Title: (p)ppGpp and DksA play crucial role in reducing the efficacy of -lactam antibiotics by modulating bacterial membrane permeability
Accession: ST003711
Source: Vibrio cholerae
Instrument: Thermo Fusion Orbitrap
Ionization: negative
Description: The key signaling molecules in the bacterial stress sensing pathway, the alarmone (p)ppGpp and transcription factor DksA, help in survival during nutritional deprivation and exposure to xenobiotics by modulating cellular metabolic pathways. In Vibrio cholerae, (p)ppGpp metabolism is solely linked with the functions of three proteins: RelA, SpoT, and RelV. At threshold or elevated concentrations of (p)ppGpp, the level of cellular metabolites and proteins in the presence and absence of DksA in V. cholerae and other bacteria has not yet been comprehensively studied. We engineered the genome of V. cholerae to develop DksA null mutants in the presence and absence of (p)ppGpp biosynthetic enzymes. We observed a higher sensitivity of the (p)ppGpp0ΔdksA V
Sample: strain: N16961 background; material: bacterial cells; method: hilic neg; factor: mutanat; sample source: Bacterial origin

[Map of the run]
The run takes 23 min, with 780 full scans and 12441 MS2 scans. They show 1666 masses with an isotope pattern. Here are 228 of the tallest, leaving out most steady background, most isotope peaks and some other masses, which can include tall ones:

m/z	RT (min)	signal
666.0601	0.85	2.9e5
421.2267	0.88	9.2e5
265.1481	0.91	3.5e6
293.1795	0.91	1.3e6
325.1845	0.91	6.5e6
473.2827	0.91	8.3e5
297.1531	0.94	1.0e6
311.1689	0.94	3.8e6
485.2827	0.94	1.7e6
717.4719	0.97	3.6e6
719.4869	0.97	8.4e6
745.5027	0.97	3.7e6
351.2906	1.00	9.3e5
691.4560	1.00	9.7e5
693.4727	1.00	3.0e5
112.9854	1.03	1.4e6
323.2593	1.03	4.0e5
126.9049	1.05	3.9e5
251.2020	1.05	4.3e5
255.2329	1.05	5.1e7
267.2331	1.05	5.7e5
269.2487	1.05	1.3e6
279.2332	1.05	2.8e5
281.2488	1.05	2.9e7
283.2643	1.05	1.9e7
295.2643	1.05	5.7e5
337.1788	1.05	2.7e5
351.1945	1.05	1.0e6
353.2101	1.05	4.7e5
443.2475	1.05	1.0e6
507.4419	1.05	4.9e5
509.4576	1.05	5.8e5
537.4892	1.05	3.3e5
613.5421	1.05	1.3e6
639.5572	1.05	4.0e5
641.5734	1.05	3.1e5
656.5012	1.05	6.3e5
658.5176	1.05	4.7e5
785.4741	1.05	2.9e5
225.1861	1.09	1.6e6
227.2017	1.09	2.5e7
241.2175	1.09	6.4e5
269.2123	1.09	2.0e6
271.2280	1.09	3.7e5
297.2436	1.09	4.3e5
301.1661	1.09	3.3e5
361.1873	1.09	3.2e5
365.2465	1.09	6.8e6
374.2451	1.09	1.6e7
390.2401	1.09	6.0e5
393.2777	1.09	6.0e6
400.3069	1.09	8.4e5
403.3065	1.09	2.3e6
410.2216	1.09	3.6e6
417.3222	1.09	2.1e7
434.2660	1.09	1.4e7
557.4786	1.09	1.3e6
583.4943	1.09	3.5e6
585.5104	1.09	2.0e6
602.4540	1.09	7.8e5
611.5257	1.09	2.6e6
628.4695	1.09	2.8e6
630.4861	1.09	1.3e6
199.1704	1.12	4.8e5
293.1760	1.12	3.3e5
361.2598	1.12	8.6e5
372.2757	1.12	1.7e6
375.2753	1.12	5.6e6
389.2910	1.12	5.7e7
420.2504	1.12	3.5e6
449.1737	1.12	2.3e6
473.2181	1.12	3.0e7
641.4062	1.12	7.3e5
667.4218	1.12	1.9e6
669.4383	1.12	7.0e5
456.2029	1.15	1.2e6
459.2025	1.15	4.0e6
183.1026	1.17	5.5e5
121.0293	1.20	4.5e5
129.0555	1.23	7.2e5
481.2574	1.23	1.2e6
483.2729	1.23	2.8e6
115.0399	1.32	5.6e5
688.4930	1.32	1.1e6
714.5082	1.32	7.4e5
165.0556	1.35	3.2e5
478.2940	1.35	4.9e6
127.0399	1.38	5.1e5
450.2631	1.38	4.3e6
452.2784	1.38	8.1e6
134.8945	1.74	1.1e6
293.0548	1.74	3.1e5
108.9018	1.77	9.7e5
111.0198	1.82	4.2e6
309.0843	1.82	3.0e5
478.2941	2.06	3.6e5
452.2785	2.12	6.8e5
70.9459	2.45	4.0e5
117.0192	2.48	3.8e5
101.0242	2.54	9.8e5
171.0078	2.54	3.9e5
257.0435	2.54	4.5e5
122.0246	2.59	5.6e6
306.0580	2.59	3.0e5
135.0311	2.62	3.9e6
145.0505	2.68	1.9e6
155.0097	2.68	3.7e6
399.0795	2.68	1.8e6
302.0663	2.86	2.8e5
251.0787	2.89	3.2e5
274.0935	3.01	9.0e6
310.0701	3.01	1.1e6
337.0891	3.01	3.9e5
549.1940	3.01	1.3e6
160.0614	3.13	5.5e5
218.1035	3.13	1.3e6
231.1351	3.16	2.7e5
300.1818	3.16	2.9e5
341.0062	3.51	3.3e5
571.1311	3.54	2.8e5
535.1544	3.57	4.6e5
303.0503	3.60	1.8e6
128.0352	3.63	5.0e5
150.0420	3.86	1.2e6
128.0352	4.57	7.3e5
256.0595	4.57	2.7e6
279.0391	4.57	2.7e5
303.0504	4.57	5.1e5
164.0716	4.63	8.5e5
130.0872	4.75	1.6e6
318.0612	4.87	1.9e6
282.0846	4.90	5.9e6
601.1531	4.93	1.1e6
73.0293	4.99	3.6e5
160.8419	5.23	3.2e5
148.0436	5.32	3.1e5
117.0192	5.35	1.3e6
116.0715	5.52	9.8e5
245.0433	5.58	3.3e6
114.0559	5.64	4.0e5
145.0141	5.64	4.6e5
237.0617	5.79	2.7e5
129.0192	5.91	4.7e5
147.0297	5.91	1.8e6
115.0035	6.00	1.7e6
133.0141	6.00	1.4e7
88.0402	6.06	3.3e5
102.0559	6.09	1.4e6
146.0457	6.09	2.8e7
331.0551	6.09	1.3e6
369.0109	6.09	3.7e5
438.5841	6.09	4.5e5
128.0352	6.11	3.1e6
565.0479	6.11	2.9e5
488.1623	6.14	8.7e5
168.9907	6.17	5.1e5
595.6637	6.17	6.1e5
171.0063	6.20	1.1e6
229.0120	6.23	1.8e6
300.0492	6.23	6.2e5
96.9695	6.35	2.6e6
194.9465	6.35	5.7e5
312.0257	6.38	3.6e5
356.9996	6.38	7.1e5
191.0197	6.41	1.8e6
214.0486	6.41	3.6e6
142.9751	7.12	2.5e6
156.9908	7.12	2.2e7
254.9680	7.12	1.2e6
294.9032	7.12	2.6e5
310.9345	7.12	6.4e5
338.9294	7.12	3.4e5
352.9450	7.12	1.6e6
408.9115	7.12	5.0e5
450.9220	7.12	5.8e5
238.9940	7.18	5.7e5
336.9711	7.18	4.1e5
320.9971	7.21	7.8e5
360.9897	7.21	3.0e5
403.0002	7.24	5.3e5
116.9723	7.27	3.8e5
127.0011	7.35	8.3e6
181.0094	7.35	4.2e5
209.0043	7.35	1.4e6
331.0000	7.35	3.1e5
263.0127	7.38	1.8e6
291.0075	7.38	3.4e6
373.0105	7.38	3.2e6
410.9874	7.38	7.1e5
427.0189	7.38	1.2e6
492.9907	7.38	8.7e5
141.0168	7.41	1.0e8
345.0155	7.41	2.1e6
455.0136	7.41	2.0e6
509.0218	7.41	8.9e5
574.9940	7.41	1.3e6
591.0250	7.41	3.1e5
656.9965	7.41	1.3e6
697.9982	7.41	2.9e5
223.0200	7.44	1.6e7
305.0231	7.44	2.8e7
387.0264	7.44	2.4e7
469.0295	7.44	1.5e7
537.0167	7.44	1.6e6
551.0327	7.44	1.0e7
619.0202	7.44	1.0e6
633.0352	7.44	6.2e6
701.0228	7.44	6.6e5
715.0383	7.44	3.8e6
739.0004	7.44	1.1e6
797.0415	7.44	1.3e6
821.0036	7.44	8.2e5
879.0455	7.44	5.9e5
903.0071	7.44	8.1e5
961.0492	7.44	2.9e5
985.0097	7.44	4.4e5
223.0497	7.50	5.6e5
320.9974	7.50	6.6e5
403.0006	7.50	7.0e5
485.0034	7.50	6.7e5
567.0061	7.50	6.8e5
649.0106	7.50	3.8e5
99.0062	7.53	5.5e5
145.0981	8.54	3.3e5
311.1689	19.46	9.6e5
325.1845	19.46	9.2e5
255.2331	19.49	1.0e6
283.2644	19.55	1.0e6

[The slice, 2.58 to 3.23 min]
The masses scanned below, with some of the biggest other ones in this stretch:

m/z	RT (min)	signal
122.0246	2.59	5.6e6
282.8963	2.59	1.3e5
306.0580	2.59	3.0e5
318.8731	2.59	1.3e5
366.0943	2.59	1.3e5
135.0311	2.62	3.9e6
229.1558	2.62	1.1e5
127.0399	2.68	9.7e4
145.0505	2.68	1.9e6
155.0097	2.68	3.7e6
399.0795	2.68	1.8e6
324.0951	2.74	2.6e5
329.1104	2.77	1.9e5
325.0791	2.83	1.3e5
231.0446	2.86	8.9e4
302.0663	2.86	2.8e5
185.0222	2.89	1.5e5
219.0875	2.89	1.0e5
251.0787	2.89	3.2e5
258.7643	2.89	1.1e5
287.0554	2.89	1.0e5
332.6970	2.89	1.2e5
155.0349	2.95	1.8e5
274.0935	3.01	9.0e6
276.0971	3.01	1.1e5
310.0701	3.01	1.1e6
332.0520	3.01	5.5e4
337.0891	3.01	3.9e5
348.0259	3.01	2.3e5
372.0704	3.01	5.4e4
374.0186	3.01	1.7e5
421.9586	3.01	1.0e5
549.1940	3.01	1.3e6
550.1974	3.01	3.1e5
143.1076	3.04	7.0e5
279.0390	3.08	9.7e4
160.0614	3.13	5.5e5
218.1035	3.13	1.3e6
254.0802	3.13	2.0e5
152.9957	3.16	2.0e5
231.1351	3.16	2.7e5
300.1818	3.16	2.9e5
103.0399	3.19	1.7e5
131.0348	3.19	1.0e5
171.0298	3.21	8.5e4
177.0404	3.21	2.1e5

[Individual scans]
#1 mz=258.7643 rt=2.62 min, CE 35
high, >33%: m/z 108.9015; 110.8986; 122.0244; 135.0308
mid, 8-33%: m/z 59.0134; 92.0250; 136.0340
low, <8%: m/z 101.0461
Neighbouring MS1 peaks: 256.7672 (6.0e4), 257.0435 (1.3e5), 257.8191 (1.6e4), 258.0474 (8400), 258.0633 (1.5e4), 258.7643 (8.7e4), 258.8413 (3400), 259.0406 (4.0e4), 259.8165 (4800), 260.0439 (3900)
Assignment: Not annotated.

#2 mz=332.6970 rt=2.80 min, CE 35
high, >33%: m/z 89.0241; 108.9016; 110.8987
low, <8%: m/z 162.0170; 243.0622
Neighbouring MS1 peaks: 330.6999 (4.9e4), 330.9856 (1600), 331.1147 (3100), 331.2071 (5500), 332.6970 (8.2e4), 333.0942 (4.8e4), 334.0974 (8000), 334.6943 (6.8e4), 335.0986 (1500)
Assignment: Reads as inorganic or metal-containing ion. Estimated probability 0.80.

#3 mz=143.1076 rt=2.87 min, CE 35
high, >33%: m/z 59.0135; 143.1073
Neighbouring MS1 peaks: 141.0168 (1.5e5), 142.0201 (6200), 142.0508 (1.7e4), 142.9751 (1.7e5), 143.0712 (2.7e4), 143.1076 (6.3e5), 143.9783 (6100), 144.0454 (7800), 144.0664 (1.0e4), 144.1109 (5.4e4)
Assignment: Likely formula C8H16O2 ([M-H]-, ion C8H15O2-). Estimated probability 0.80.
Peak assignments: 143.1073 = C8H15O2- (precursor); 59.0135 = C2H3O2-
Possible structures for C8H16O2 [M-H]- (probability): 25% Hexyl acetate, CCCCCCOC(C)=O; 75% not listed

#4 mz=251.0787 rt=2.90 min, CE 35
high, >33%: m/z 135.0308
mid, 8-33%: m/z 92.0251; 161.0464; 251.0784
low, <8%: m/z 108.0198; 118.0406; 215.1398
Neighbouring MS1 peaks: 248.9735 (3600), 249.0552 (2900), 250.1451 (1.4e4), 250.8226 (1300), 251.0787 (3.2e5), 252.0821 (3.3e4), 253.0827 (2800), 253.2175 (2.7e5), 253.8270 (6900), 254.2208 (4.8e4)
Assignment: Deoxyinosine, C10H12N4O4, [M-H]-, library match (level 2). SMILES O=c1[nH]cnc2c1ncn2C1CC(O)C(CO)O1. (Nucleosides, nucleotides, and analogues / Purine nucleosides).
Peak assignments: 251.0784 = C10H11N4O4- (precursor); 161.0464 = C7H5N4O-; 135.0308 = C5H3N4O-; 118.0406 = C6H4N3-; 108.0198 = C4H2N3O-; 92.0251 = C4H2N3-

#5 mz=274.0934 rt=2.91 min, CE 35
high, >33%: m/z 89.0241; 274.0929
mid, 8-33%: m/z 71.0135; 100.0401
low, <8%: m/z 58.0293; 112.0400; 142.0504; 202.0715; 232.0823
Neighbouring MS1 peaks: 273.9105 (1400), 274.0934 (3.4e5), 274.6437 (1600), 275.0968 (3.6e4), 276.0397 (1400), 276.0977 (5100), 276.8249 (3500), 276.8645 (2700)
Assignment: Ion formula C11H16NO7-; adduct and structure open. May be an in-source fragment. Estimated probability 1.00.
Peak assignments: 274.0929 = C11H16NO7- (precursor); 232.0823 = C9H14NO6-; 202.0715 = C8H12NO5-; 112.0400 = C5H6NO2-; 100.0401 = C4H6NO2-; 89.0241 = C3H5O3-; 71.0135 = C3H3O2-; 58.0293 = C2H4NO-

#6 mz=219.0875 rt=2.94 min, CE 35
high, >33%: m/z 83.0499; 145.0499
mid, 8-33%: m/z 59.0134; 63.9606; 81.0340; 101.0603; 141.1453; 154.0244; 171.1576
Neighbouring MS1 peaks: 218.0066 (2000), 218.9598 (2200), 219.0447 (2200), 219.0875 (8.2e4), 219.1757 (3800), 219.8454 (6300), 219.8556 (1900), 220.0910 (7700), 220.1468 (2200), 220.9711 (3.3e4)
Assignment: Ion formula C9H15O6-; adduct and structure open. Estimated probability 1.00. Class: Hydroxy acids and derivatives.
Peak assignments: 145.0499 = C6H9O4-; 101.0603 = C5H9O2-; 83.0499 = C5H7O-; 81.0340 = C5H5O-; 59.0134 = C2H3O2-

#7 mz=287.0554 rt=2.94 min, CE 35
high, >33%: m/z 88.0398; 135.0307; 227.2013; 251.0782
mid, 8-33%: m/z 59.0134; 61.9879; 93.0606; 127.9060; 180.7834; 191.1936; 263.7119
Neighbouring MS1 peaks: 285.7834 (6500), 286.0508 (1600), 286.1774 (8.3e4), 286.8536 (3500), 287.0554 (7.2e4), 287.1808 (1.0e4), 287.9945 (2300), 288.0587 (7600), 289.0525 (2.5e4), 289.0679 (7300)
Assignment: Comes out with scan 4, and together they fit one molecule, C10H12N4O4, as [M-H]- there and [M+Cl]- here. That would make the ion C10H12ClN4O4-.
Peak assignments: 251.0782 = C10H11N4O4-; 135.0307 = C5H3N4O-; 88.0398 = C3H6NO2-; 59.0134 = C2H3O2-

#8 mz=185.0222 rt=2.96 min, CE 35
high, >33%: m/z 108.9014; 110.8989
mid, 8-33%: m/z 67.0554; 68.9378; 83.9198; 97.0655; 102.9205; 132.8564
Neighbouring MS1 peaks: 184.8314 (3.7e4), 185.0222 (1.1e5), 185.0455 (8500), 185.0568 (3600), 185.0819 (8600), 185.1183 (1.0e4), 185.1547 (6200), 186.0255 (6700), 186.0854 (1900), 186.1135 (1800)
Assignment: Reads as inorganic or metal-containing ion. Estimated probability 0.65.

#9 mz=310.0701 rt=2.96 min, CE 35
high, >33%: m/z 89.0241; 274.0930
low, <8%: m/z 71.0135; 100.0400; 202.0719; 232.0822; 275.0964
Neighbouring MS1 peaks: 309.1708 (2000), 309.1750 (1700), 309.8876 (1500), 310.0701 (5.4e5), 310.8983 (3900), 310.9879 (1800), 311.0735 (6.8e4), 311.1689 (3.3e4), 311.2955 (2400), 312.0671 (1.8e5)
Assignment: Comes out with scan 5, and the two masses fit one molecule, C11H17NO7, as [M-H]- there and [M+Cl]- here. So this ion is probably C11H17ClNO7-.
Peak assignments: 274.0930 = C11H16NO7-; 232.0822 = C9H14NO6-; 100.0400 = C4H6NO2-; 89.0241 = C3H5O3-; 71.0135 = C3H3O2-
Possible structures for C11H17NO7 [M+Cl]- (probability): 48% CC(O)=NC1C2OCC(O2)C(O)C1OC(C)C(=O)O; 3% CC(=O)NC1C2COC(O2)C(O)C1OC(C)C(=O)O; 49% not listed

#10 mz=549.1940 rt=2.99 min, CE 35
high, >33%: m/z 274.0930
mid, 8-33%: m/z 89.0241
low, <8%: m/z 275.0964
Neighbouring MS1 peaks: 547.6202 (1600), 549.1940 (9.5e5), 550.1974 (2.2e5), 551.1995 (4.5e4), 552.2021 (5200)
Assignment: Comes out with scan 9, and the two masses fit one molecule, C11H17NO7, as [M+Cl]- there and [2M-H]- here. So this ion is probably C22H33N2O14-.
Peak assignments: 274.0930 = C11H16NO7-; 89.0241 = C3H5O3-

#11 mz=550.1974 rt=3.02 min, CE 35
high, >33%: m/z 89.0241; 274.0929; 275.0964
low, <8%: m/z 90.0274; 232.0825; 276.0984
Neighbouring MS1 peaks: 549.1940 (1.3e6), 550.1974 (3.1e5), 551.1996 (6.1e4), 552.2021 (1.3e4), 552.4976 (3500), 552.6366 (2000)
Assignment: Best ion formula, uncertain: C22H33N2O14-. What was isolated is the M+1 isotope of that ion. Estimated probability 0.90.

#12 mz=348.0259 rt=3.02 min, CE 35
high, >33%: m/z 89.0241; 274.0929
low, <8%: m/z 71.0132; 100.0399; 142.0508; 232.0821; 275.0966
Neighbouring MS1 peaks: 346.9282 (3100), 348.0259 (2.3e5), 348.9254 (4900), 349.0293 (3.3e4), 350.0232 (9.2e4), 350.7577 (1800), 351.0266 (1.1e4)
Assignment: Unknown.

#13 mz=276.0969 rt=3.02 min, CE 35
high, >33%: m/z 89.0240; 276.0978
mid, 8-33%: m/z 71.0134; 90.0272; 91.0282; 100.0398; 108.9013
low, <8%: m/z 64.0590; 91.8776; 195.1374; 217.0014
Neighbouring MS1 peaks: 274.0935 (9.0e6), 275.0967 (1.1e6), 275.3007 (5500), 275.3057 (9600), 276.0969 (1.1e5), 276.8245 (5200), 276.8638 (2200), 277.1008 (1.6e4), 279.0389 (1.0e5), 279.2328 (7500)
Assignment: No confident match or formula.

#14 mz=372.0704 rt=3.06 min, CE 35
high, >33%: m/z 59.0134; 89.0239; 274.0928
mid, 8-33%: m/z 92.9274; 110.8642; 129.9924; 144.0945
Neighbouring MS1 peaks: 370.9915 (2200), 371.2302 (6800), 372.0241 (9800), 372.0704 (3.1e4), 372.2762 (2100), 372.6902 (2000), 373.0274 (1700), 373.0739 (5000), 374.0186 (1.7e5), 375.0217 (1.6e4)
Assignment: Formula C11H20NO11P ([M-H]-), rings plus double bonds: 3. No structure assigned.
Peak assignments: 274.0928 = C11H16NO7-; 89.0239 = C3H5O3-; 59.0134 = C2H3O2-

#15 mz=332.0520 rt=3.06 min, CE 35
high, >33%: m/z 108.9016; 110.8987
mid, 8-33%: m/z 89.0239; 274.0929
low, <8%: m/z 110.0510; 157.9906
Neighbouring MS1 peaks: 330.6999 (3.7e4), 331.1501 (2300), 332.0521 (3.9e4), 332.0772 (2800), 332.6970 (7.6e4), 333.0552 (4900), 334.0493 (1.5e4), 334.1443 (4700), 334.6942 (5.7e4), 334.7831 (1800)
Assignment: Best ion formula, uncertain: C11H16ClNNaO7-. Another ion of the same compound would help confirm this. Some main peaks are unassigned, so the spectrum may be mixed. The spectrum may be mixed.

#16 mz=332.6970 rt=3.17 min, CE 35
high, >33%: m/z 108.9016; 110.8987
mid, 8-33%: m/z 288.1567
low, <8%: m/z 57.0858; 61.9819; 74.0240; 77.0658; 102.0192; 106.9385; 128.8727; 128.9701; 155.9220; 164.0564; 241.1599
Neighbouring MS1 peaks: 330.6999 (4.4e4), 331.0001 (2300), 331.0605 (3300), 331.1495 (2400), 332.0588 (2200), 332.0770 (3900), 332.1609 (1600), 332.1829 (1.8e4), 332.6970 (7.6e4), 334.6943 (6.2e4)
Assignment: Reads as inorganic or metal-containing ion. This scan alone may not settle the call. Estimated probability 0.78.

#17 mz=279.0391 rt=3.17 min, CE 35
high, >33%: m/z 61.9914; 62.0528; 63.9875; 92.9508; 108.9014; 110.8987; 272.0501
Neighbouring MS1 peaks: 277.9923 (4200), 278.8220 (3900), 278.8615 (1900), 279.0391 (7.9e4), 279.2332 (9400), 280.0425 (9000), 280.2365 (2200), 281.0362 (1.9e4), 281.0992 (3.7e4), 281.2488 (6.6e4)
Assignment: Reads as inorganic or metal-containing ion. Estimated probability 0.65.

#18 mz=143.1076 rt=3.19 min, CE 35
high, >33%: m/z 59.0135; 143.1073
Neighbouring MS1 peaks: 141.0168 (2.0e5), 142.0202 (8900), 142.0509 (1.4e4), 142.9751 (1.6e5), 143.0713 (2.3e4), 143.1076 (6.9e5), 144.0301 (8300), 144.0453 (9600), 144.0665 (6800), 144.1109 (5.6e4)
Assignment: Likely formula C8H16O2 ([M-H]-, ion C8H15O2-). Estimated probability 0.77.
Peak assignments: 143.1073 = C8H15O2- (precursor); 59.0135 = C2H3O2-
Possible structures for C8H16O2 [M-H]- (probability): 25% Hexyl acetate, CCCCCCOC(C)=O; 75% not listed

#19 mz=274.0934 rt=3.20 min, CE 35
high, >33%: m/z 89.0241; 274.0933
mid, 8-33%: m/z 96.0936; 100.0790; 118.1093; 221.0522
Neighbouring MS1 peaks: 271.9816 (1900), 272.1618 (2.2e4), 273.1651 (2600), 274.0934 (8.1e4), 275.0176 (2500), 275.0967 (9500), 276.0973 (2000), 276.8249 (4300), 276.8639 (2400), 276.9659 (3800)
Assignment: This mass peaks at the same time as that of scan 9, and the two masses fit one molecule, C11H17NO7, as [M+Cl]- there and [M-H]- here. The ion is then C11H16NO7-.
Peak assignments: 274.0933 = C11H16NO7- (precursor); 89.0241 = C3H5O3-
Possible structures for C11H17NO7 [M-H]- (probability): 35% CC(O)=NC1C2OCC(O2)C(O)C1OC(C)C(=O)O; 6% CC(=O)NC1C2COC(O2)C(O)C1OC(C)C(=O)O; 59% not listed

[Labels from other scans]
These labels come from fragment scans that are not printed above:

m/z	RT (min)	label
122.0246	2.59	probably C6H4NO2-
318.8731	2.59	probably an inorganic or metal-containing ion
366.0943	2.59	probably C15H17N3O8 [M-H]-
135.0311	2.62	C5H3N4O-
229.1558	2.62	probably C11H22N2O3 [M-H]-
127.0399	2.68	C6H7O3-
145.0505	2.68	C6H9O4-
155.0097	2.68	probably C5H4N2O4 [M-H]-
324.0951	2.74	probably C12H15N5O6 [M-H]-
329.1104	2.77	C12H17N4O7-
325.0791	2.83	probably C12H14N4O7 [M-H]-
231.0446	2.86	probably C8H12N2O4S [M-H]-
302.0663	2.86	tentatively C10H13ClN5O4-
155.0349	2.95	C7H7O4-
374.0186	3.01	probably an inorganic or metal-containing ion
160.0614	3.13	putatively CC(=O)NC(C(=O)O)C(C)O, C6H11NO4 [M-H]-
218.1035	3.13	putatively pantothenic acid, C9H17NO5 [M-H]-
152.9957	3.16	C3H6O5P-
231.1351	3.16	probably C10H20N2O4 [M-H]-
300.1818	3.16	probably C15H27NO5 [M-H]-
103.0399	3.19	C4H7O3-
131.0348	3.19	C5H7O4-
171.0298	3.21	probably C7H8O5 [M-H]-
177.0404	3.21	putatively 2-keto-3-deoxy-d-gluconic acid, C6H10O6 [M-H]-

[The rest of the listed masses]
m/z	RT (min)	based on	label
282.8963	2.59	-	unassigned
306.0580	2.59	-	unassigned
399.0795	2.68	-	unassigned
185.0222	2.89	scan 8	probably an inorganic or metal-containing ion
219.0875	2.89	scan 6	C9H15O6-
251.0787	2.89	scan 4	putatively Deoxyinosine, C10H12N4O4 [M-H]-
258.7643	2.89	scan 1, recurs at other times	unassigned (perhaps background, or a peak's tail)
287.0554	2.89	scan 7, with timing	probably [M+Cl]- of the molecule that gives 251.0787 (putatively Deoxyinosine)
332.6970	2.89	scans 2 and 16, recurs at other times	probably an inorganic or metal-containing ion (perhaps background, or a peak's tail)
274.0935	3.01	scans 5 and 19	probably C11H17NO7 [M-H]-
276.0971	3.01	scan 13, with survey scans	probably an isotope peak of 274.0935
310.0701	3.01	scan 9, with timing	probably [M+Cl]- of the molecule that gives 274.0935 (C11H17NO7)
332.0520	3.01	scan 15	tentatively C11H16ClNNaO7- (the spectrum may be mixed)
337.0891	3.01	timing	probably [M+NO3]- of the molecule that gives 274.0935 (C11H17NO7)
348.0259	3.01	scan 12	unassigned
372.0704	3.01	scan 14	probably C11H20NO11P [M-H]-
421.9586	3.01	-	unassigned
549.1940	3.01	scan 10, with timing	probably [2M-H]- of the molecule that gives 274.0935 (C11H17NO7)
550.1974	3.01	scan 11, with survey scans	probably an isotope peak of 549.1940
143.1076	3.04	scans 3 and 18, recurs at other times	probably C8H16O2 [M-H]- (perhaps background, or a peak's tail)
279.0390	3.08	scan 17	probably an inorganic or metal-containing ion
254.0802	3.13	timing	probably [M+Cl]- of the molecule that gives 218.1035 (putatively pantothenic acid)

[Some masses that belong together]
- At 2.89 min, 2 masses probably come from one molecule, putatively Deoxyinosine (C10H12N4O4): 251.0787 [M-H]- and 287.0554 [M+Cl]-.
- At 3.01 min, 4 masses probably come from one molecule, C11H17NO7: 274.0935 [M-H]-, 310.0701 [M+Cl]-, 337.0891 [M+NO3]- and 549.1940 [2M-H]-.
- At 3.13 min, 2 masses probably come from one molecule, putatively pantothenic acid (C9H17NO5): 218.1035 [M-H]- and 254.0802 [M+Cl]-.